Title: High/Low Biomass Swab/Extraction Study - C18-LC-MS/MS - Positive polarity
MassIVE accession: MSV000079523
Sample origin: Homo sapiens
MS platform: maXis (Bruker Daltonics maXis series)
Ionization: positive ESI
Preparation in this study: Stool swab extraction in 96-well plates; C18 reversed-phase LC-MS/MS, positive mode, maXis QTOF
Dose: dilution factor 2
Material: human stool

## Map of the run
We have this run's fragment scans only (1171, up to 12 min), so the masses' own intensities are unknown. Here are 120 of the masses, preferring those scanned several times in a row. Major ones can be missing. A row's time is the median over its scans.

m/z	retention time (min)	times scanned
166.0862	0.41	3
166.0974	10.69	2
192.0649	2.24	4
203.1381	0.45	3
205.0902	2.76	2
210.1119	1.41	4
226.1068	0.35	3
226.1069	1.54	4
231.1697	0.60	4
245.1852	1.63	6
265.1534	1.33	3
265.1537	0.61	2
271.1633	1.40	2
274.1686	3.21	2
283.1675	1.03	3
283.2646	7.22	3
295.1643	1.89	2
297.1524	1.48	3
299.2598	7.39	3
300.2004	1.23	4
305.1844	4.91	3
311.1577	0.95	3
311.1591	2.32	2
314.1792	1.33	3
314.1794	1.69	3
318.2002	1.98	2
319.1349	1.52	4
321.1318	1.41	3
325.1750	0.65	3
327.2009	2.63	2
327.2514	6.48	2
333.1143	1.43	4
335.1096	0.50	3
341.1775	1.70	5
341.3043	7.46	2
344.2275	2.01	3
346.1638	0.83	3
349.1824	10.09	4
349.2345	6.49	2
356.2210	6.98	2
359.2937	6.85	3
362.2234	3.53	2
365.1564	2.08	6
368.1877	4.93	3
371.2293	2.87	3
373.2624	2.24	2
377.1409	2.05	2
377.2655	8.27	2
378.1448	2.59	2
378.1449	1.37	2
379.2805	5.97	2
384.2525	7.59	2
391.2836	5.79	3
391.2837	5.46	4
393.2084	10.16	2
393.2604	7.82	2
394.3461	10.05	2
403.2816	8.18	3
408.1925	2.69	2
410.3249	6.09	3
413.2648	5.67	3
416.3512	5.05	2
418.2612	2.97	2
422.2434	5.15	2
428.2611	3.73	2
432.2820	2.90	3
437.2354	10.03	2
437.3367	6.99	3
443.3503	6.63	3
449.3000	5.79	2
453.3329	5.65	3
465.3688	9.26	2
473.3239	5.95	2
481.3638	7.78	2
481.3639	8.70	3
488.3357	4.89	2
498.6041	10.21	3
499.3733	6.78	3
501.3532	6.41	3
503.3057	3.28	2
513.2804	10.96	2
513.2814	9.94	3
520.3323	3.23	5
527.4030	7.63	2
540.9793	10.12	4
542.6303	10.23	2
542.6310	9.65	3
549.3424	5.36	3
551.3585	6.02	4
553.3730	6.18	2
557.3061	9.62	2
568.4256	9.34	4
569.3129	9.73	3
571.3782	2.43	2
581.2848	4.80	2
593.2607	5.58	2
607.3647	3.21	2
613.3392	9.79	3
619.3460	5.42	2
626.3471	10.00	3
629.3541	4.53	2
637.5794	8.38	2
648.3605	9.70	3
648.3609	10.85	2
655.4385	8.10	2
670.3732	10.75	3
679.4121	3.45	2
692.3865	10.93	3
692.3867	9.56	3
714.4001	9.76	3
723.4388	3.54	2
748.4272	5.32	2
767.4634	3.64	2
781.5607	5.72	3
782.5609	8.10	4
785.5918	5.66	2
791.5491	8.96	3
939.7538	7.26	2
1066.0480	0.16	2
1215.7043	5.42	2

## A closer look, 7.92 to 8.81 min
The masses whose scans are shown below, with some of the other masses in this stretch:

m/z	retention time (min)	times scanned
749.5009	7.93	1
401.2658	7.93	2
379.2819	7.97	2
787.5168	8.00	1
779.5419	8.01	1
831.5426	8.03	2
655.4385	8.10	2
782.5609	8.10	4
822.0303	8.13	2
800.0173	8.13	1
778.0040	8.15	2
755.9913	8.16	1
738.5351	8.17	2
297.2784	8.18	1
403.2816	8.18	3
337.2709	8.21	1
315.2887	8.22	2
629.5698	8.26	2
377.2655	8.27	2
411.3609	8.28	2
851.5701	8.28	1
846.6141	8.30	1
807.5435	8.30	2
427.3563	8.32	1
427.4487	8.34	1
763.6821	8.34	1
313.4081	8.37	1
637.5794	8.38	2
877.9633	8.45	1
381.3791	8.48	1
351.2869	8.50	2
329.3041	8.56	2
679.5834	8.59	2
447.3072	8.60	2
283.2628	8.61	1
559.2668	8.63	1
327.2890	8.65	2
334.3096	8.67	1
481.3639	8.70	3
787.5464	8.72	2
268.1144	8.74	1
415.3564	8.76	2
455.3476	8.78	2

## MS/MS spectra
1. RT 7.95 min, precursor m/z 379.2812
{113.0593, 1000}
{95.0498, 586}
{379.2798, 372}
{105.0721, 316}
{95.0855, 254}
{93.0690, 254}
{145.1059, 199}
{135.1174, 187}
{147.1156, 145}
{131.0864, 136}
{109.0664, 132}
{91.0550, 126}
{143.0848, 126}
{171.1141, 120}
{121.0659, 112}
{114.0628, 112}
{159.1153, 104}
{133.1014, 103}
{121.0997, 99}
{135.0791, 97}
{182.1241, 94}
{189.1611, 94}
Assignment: Fragments with one fitting formula: 147.1156 C11H15+, 143.0848 C11H11+, 133.1014 C10H13+, 113.0593 C6H9O2+, 95.0855 C7H11+, 93.0690 C7H9+.

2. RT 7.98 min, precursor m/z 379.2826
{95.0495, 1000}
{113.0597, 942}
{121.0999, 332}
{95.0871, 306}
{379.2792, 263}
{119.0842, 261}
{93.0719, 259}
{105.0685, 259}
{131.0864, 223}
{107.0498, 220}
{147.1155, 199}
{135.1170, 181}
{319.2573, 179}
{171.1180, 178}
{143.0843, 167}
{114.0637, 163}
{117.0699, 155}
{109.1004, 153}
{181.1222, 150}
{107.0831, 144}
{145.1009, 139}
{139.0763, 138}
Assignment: Fragments with one fitting formula: 147.1155 C11H15+, 145.1009 C11H13+, 143.0843 C11H11+, 135.1170 C10H15+, 117.0699 C9H9+, 113.0597 C6H9O2+, 109.1004 C8H13+, 95.0495 C6H7O+.

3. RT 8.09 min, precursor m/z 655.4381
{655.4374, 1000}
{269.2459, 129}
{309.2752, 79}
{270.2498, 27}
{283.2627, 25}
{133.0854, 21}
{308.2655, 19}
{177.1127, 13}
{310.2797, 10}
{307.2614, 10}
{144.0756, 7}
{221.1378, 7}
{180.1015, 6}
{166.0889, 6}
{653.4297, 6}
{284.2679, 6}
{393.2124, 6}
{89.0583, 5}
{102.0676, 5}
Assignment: Fragments with one fitting formula: 144.0756 C5H10N3O2+, 133.0854 C6H13O3+.

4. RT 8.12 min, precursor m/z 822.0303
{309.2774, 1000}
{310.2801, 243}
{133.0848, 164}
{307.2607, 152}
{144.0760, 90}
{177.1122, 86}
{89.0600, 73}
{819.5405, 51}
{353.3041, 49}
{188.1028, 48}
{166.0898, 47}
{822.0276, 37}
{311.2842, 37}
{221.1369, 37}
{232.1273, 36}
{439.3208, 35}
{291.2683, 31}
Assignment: Fragments with one fitting formula: 144.0760 C5H10N3O2+, 89.0600 C4H9O2+.

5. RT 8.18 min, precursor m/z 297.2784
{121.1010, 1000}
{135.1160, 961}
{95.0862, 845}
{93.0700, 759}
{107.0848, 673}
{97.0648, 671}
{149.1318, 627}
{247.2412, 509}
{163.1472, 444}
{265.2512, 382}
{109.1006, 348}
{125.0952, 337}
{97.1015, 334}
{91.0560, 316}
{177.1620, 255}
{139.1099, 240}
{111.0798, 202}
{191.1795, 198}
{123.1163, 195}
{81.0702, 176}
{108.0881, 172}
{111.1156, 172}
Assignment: Ion C19H37O2+, likely [M+H]+ of C19H36O2; structure open. Estimated probability 0.82.
Fragment ions: 81.0702 C6H9+; 93.0700 C7H9+; 97.0648 C6H9O+; 97.1015 C7H13+; 107.0848 C8H11+; 109.1006 C8H13+; 111.0798 C7H11O+; 111.1156 C8H15+; 121.1010 C9H13+; 123.1163 C9H15+; 125.0952 C8H13O+; 135.1160 C10H15+; 149.1318 C11H17+; 163.1472 C12H19+; 247.2412 C18H31+; 265.2512 C18H33O+

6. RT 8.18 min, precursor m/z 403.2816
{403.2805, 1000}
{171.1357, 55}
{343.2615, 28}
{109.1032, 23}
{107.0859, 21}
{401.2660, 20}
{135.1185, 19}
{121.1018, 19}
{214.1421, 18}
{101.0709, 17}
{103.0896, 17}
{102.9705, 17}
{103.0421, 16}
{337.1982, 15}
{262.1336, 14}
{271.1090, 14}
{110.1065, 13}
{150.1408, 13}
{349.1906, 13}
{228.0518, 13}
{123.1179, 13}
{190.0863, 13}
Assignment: Precursor loses C2H4O2 to 343.2615. Fragments with one fitting formula: 101.0709 C4H9N2O+.

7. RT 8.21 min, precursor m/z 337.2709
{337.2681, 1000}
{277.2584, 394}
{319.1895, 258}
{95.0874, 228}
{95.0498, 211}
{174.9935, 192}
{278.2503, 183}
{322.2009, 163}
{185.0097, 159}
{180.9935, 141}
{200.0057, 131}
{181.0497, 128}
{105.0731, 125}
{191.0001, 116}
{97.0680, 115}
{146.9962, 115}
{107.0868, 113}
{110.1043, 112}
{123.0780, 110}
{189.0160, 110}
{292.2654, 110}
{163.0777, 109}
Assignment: Composition C19H38NaO3+; not identified further. This ion alone may not settle the call. Some main peaks are unassigned, so the spectrum may be mixed.

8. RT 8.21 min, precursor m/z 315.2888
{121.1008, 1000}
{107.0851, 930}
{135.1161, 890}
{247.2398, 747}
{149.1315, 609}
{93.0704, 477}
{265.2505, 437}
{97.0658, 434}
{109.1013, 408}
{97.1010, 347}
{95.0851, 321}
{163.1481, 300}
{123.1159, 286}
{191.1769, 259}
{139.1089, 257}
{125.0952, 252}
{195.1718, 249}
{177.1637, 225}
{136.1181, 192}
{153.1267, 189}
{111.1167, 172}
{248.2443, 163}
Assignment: Ion C19H39O3+, likely [M+H]+ of C19H38O3; structure open. Estimated probability 0.98. Class: Fatty Acyls.
Fragment ions: 93.0704 C7H9+; 95.0851 C7H11+; 97.1010 C7H13+; 107.0851 C8H11+; 109.1013 C8H13+; 111.1167 C8H15+; 121.1008 C9H13+; 123.1159 C9H15+; 125.0952 C8H13O+; 135.1161 C10H15+; 149.1315 C11H17+; 153.1267 C10H17O+; 163.1481 C12H19+; 265.2505 C18H33O+

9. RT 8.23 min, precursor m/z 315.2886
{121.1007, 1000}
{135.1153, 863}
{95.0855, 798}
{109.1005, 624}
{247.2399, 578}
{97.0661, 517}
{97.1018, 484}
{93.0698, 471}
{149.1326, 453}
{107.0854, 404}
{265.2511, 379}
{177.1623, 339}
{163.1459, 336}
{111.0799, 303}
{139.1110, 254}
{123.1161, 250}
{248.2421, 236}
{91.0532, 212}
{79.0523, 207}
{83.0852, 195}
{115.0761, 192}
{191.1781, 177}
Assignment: Ion C19H39O3+, likely [M+H]+ of C19H38O3; structure open. Estimated probability 0.97.
Fragment ions: 83.0852 C6H11+; 91.0532 C7H7+; 93.0698 C7H9+; 95.0855 C7H11+; 97.1018 C7H13+; 107.0854 C8H11+; 109.1005 C8H13+; 111.0799 C7H11O+; 121.1007 C9H13+; 123.1161 C9H15+; 139.1110 C9H15O+; 149.1326 C11H17+; 247.2399 C18H31+; 265.2511 C18H33O+

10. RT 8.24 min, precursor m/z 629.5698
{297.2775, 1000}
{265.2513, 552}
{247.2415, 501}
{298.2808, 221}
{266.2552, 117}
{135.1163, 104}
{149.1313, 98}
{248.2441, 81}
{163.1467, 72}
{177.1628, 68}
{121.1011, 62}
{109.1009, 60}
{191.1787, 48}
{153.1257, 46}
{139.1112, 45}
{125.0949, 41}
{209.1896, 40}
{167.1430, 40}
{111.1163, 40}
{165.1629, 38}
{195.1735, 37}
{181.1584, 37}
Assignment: Composition C38H77O6+; not identified further. Estimated probability 0.99. Class: Fatty Acyls.
Fragment ions: 109.1009 C8H13+; 121.1011 C9H13+; 125.0949 C8H13O+; 135.1163 C10H15+; 139.1112 C9H15O+; 149.1313 C11H17+; 163.1467 C12H19+; 167.1430 C11H19O+; 177.1628 C13H21+; 191.1787 C14H23+; 209.1896 C14H25O+; 247.2415 C18H31+; 265.2513 C18H33O+; 297.2775 C19H37O2+

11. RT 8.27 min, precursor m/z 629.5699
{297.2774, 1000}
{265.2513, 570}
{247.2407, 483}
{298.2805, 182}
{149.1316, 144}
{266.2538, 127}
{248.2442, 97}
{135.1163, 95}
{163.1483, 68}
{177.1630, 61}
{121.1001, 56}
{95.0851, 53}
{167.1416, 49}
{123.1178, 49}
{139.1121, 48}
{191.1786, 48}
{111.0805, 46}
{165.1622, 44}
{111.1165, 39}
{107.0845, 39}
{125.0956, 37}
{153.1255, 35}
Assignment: Composition C38H77O6+; not identified further. Estimated probability 0.99.
Fragment ions: 95.0851 C7H11+; 111.0805 C7H11O+; 121.1001 C9H13+; 135.1163 C10H15+; 139.1121 C9H15O+; 149.1316 C11H17+; 163.1483 C12H19+; 165.1622 C12H21+; 167.1416 C11H19O+; 177.1630 C13H21+; 191.1786 C14H23+; 247.2407 C18H31+; 265.2513 C18H33O+; 297.2774 C19H37O2+

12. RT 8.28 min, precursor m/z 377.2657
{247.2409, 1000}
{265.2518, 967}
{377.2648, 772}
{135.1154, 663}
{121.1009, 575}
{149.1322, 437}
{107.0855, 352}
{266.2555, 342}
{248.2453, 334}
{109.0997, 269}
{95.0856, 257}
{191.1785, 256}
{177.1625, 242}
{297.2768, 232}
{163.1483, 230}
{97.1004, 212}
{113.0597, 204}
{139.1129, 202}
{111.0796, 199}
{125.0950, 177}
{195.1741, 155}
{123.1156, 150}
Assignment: Fragments with one fitting formula: 163.1483 C12H19+, 149.1322 C11H17+, 123.1156 C9H15+, 121.1009 C9H13+, 113.0597 C6H9O2+, 107.0855 C8H11+, 97.1004 C7H13+, 95.0856 C7H11+.

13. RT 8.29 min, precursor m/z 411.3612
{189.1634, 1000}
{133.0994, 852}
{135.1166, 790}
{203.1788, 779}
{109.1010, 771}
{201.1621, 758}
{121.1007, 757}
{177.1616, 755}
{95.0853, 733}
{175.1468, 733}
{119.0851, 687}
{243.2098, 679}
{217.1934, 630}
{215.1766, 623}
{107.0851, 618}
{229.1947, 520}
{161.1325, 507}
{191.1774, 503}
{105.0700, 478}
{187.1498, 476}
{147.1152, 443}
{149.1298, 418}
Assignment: Ion C29H47O+, likely [M+H]+ of C29H46O; structure open. Estimated probability 0.82.
Fragment ions: 95.0853 C7H11+; 105.0700 C8H9+; 107.0851 C8H11+; 109.1010 C8H13+; 119.0851 C9H11+; 121.1007 C9H13+; 135.1166 C10H15+; 161.1325 C12H17+; 175.1468 C13H19+; 189.1634 C14H21+; 201.1621 C15H21+; 203.1788 C15H23+; 217.1934 C16H25+; 229.1947 C17H25+; 243.2098 C18H27+
Chance of each structure for C29H46O [M+H]+: 0.29 CC1(C)CCC2CCC3(C)C(=CCC4C5(C)CCC(=O)C(C)(C)C5CCC43C)C2C1; 0.03 CC1CCC2(C)CCC3(C)C(=CCC4C5(C)CCC(=O)C(C)C5CCC43C)C2C1C; 0.68 something else

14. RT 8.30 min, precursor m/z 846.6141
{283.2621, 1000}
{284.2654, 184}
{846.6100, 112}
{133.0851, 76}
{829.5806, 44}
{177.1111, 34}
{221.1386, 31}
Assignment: [M+NH4]+ of C42H84O15; probably CCCCCCCCCCCCCCCC(=O)OCCOCCOCCOCCOCCOCCOCCOCCOCCOCCOCCOCCOCCO or a near isomer. Estimated probability 0.72.
Fragment ions: 133.0851 C6H13O3+; 283.2621 C18H35O2+; 846.6100 C42H88NO15+ (precursor)

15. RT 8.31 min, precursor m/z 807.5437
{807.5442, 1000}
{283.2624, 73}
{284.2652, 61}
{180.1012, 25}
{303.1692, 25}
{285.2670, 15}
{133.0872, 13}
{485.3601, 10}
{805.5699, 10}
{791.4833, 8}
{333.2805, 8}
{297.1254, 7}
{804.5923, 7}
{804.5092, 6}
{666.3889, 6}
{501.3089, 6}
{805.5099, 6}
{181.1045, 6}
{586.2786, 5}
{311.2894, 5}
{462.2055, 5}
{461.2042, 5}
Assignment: Composition C40H80NaO14+; not identified further. This ion alone may not settle the call.

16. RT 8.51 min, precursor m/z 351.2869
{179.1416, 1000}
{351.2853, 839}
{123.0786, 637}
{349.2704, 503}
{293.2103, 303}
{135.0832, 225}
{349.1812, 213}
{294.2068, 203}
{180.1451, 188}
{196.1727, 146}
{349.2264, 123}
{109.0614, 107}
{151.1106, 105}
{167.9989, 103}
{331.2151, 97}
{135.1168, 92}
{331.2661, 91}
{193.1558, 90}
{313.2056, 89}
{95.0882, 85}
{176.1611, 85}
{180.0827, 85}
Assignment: Composition C20H40NaO3+; not identified further. This ion alone may not settle the call.

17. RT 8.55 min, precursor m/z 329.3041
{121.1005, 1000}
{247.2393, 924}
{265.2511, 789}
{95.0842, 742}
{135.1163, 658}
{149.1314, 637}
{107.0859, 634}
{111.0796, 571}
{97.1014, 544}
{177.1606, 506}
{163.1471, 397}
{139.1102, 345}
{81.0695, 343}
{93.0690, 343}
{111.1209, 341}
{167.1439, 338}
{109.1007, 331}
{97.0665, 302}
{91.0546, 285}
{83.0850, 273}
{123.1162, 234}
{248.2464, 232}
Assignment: Ion C20H41O3+, likely [M+H]+ of C20H40O3; structure open. Estimated probability 0.96.
Fragment ions: 81.0695 C6H9+; 83.0850 C6H11+; 91.0546 C7H7+; 93.0690 C7H9+; 97.1014 C7H13+; 107.0859 C8H11+; 109.1007 C8H13+; 111.0796 C7H11O+; 121.1005 C9H13+; 123.1162 C9H15+; 135.1163 C10H15+; 149.1314 C11H17+; 163.1471 C12H19+; 265.2511 C18H33O+
Chance of each structure for C20H40O3 [M+H]+: 0.06 ethyl 12-hydroxyoctadecanoate, CCCCCCC(O)CCCCCCCCCCC(=O)OCC; 0.06 ethyl 10-hydroxyoctadecanoate, CCCCCCCCC(O)CCCCCCCCC(=O)OCC; 0.04 ethyl 9-hydroxyoctadecanoate, CCCCCCCCCC(O)CCCCCCCC(=O)OCC; 0.03 ethyl 7-hydroxyoctadecanoate, CCCCCCCCCCCC(O)CCCCCC(=O)OCC; 0.81 something else

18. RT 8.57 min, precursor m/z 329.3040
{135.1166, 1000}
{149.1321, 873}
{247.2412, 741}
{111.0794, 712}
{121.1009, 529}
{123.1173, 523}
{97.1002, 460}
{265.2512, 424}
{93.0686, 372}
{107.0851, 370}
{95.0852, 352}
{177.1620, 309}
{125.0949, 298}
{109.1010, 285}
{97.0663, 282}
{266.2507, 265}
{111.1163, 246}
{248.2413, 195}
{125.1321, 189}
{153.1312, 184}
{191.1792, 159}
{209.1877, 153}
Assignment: Ion C20H41O3+, likely [M+H]+ of C20H40O3; structure open. Estimated probability 0.94. Class: Fatty Acyls.
Fragment ions: 93.0686 C7H9+; 95.0852 C7H11+; 97.1002 C7H13+; 107.0851 C8H11+; 109.1010 C8H13+; 111.0794 C7H11O+; 111.1163 C8H15+; 121.1009 C9H13+; 123.1173 C9H15+; 125.0949 C8H13O+; 125.1321 C9H17+; 135.1166 C10H15+; 149.1321 C11H17+; 247.2412 C18H31+; 265.2512 C18H33O+
Chance of each structure for C20H40O3 [M+H]+: 0.08 ethyl 18-hydroxyoctadecanoate, CCOC(=O)CCCCCCCCCCCCCCCCCO; 0.06 ethyl 12-hydroxyoctadecanoate, CCCCCCC(O)CCCCCCCCCCC(=O)OCC; 0.04 ethyl 10-hydroxyoctadecanoate, CCCCCCCCC(O)CCCCCCCCC(=O)OCC; 0.82 something else

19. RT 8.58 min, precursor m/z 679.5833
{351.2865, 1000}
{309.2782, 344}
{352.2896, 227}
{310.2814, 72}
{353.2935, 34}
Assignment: Appears at about the same time as scan 17, and the two masses fit one molecule, C20H40O3, as [M+H]+ there and [2M+Na]+ here. That would make the ion C40H80NaO6+.
Fragment ions: 309.2782 C20H37O2+

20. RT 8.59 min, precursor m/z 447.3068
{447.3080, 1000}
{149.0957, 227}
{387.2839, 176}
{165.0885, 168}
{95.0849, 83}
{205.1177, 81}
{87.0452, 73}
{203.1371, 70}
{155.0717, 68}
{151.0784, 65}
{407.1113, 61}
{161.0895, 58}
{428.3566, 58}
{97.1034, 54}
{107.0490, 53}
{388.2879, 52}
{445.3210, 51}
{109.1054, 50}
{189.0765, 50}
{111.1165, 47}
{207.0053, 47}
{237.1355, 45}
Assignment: Precursor loses C2H4O2 to 387.2839. Fragments with one fitting formula: 149.0957 C10H13O+, 111.1165 C8H15+, 107.0490 C7H7O+, 95.0849 C7H11+.

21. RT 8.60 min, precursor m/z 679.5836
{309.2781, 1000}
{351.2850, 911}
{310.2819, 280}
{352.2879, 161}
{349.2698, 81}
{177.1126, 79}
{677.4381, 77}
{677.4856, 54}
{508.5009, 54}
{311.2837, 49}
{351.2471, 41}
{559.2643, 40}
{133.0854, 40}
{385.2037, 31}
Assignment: Comes out with scan 17, and together they fit one molecule, C20H40O3, as [M+H]+ there and [2M+Na]+ here. So this ion is probably C40H80NaO6+.
Fragment ions: 309.2781 C20H37O2+; 349.2698 C20H38NaO3+; 351.2850 C20H40NaO3+

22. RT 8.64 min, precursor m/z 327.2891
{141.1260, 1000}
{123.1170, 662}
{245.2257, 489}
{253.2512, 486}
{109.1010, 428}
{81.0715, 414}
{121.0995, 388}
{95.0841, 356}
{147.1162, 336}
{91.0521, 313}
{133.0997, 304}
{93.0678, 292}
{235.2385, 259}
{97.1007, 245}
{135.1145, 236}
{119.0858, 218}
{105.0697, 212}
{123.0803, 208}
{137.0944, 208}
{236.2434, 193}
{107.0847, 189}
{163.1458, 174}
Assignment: Fragments with one fitting formula: 123.1170 C9H15+, 123.0803 C8H11O+, 119.0858 C9H11+, 109.1010 C8H13+, 107.0847 C8H11+, 105.0697 C8H9+, 97.1007 C7H13+.

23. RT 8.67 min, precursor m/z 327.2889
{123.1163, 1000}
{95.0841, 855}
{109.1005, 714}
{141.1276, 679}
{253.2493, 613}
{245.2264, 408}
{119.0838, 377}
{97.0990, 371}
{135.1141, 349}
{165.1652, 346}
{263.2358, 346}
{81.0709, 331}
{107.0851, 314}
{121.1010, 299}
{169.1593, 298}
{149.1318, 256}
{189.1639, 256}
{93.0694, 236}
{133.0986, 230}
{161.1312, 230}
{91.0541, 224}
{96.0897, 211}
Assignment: Ion C20H39O3+, likely [M+H]+ of C20H38O3; structure open.

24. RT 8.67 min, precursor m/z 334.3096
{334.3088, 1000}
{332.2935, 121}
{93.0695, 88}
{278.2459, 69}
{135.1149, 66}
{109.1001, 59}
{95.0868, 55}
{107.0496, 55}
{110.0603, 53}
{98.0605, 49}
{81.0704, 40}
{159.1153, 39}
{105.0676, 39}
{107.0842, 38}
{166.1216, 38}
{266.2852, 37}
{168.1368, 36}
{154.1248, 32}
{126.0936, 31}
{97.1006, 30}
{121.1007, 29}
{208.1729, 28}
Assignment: Composition C22H40NO+; not identified further.

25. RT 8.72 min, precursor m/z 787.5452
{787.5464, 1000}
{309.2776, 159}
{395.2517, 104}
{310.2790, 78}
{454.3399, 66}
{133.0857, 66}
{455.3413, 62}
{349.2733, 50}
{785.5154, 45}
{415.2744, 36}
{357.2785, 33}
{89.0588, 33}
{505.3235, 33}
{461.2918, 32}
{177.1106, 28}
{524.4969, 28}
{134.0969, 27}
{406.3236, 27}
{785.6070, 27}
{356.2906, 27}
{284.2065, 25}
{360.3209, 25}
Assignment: Fragments with one fitting formula: 133.0857 C6H13O3+, 89.0588 C4H9O2+.

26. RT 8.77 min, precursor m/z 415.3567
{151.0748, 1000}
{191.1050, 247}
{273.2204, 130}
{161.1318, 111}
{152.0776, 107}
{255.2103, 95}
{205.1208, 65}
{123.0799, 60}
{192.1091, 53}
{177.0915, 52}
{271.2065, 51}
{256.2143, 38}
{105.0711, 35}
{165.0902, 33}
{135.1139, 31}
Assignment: Best ion formula, uncertain: C28H47O2+. Estimated probability 0.87.
Fragment ions: 123.0799 C8H11O+; 151.0748 C9H11O2+; 161.1318 C12H17+; 191.1050 C12H15O2+; 205.1208 C13H17O2+; 255.2103 C19H27+; 273.2204 C19H29O+
Chance of each structure for C28H46O2 [M+H]+: 0.28 CC(C)=CCCC(C)CCCC(C)CCCC1(C)CCc2cc(O)c(C)c(C)c2O1; 0.13 CC(C)=CCCC(C)CCCC(C)CCCC1(C)CCc2c(C)c(O)cc(C)c2O1; 0.59 something else

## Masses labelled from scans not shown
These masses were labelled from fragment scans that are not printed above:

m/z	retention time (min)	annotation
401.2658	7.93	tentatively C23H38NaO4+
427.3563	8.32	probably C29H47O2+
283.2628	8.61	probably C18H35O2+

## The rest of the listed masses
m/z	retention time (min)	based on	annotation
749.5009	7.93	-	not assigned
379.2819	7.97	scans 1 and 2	not assigned
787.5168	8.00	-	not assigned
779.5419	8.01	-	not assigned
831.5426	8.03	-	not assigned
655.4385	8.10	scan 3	not assigned
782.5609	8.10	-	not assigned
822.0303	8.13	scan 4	not assigned
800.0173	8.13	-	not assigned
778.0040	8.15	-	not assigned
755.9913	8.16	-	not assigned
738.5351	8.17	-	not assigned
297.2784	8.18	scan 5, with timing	probably [M+H-H2O]+ of the molecule that gives 315.2887 (C19H38O3)
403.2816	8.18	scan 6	not assigned
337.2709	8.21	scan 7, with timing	probably [M+Na]+ of the molecule that gives 315.2887 (C19H38O3)
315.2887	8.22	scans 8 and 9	probably C19H38O3 [M+H]+
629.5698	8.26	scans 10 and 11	C38H77O6+
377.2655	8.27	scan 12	not assigned
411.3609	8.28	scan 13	probably C29H46O [M+H]+
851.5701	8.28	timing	probably [M+Na]+ of the molecule that gives 846.6141 (C42H84O15), usually a lab contaminant
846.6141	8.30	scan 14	likely CCCCCCCCCCCCCCCC(=O)OCCOCCOCCOCCOCCOCCOCCOCCOCCOCCOCCOCCOCCO or an isomer, C42H84O15 [M+NH4]+, usually a lab contaminant
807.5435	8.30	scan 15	probably C40H80NaO14+
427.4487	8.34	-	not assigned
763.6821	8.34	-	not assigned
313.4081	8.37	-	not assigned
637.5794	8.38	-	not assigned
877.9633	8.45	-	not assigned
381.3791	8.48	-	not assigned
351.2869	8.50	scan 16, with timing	probably [M+Na]+ of the molecule that gives 329.3041 (C20H40O3)
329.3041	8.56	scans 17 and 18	probably C20H40O3 [M+H]+
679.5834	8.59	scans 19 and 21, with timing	probably [2M+Na]+ of the molecule that gives 329.3041 (C20H40O3)
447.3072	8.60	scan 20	not assigned
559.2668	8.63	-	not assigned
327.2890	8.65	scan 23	probably C20H38O3 [M+H]+
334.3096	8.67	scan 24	probably C22H40NO+
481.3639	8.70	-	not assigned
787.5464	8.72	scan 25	not assigned
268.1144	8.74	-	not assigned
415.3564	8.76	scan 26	tentatively C28H47O2+
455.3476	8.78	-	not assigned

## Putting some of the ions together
- At 8.22 min, 3 masses probably come from one molecule, C19H38O3: 315.2887 [M+H]+, 337.2709 [M+Na]+ and 297.2784 [M+H-H2O]+.
- At 8.30 min, 2 masses probably come from one molecule, likely CCCCCCCCCCCCCCCC(=O)OCCOCCOCCOCCOCCOCCOCCOCCOCCOCCOCCOCCOCCO or an isomer (C42H84O15), usually a lab contaminant: 846.6141 [M+NH4]+ and 851.5701 [M+Na]+.
- At 8.56 min, 3 masses probably come from one molecule, C20H40O3: 329.3041 [M+H]+, 351.2869 [M+Na]+ and 679.5834 [2M+Na]+.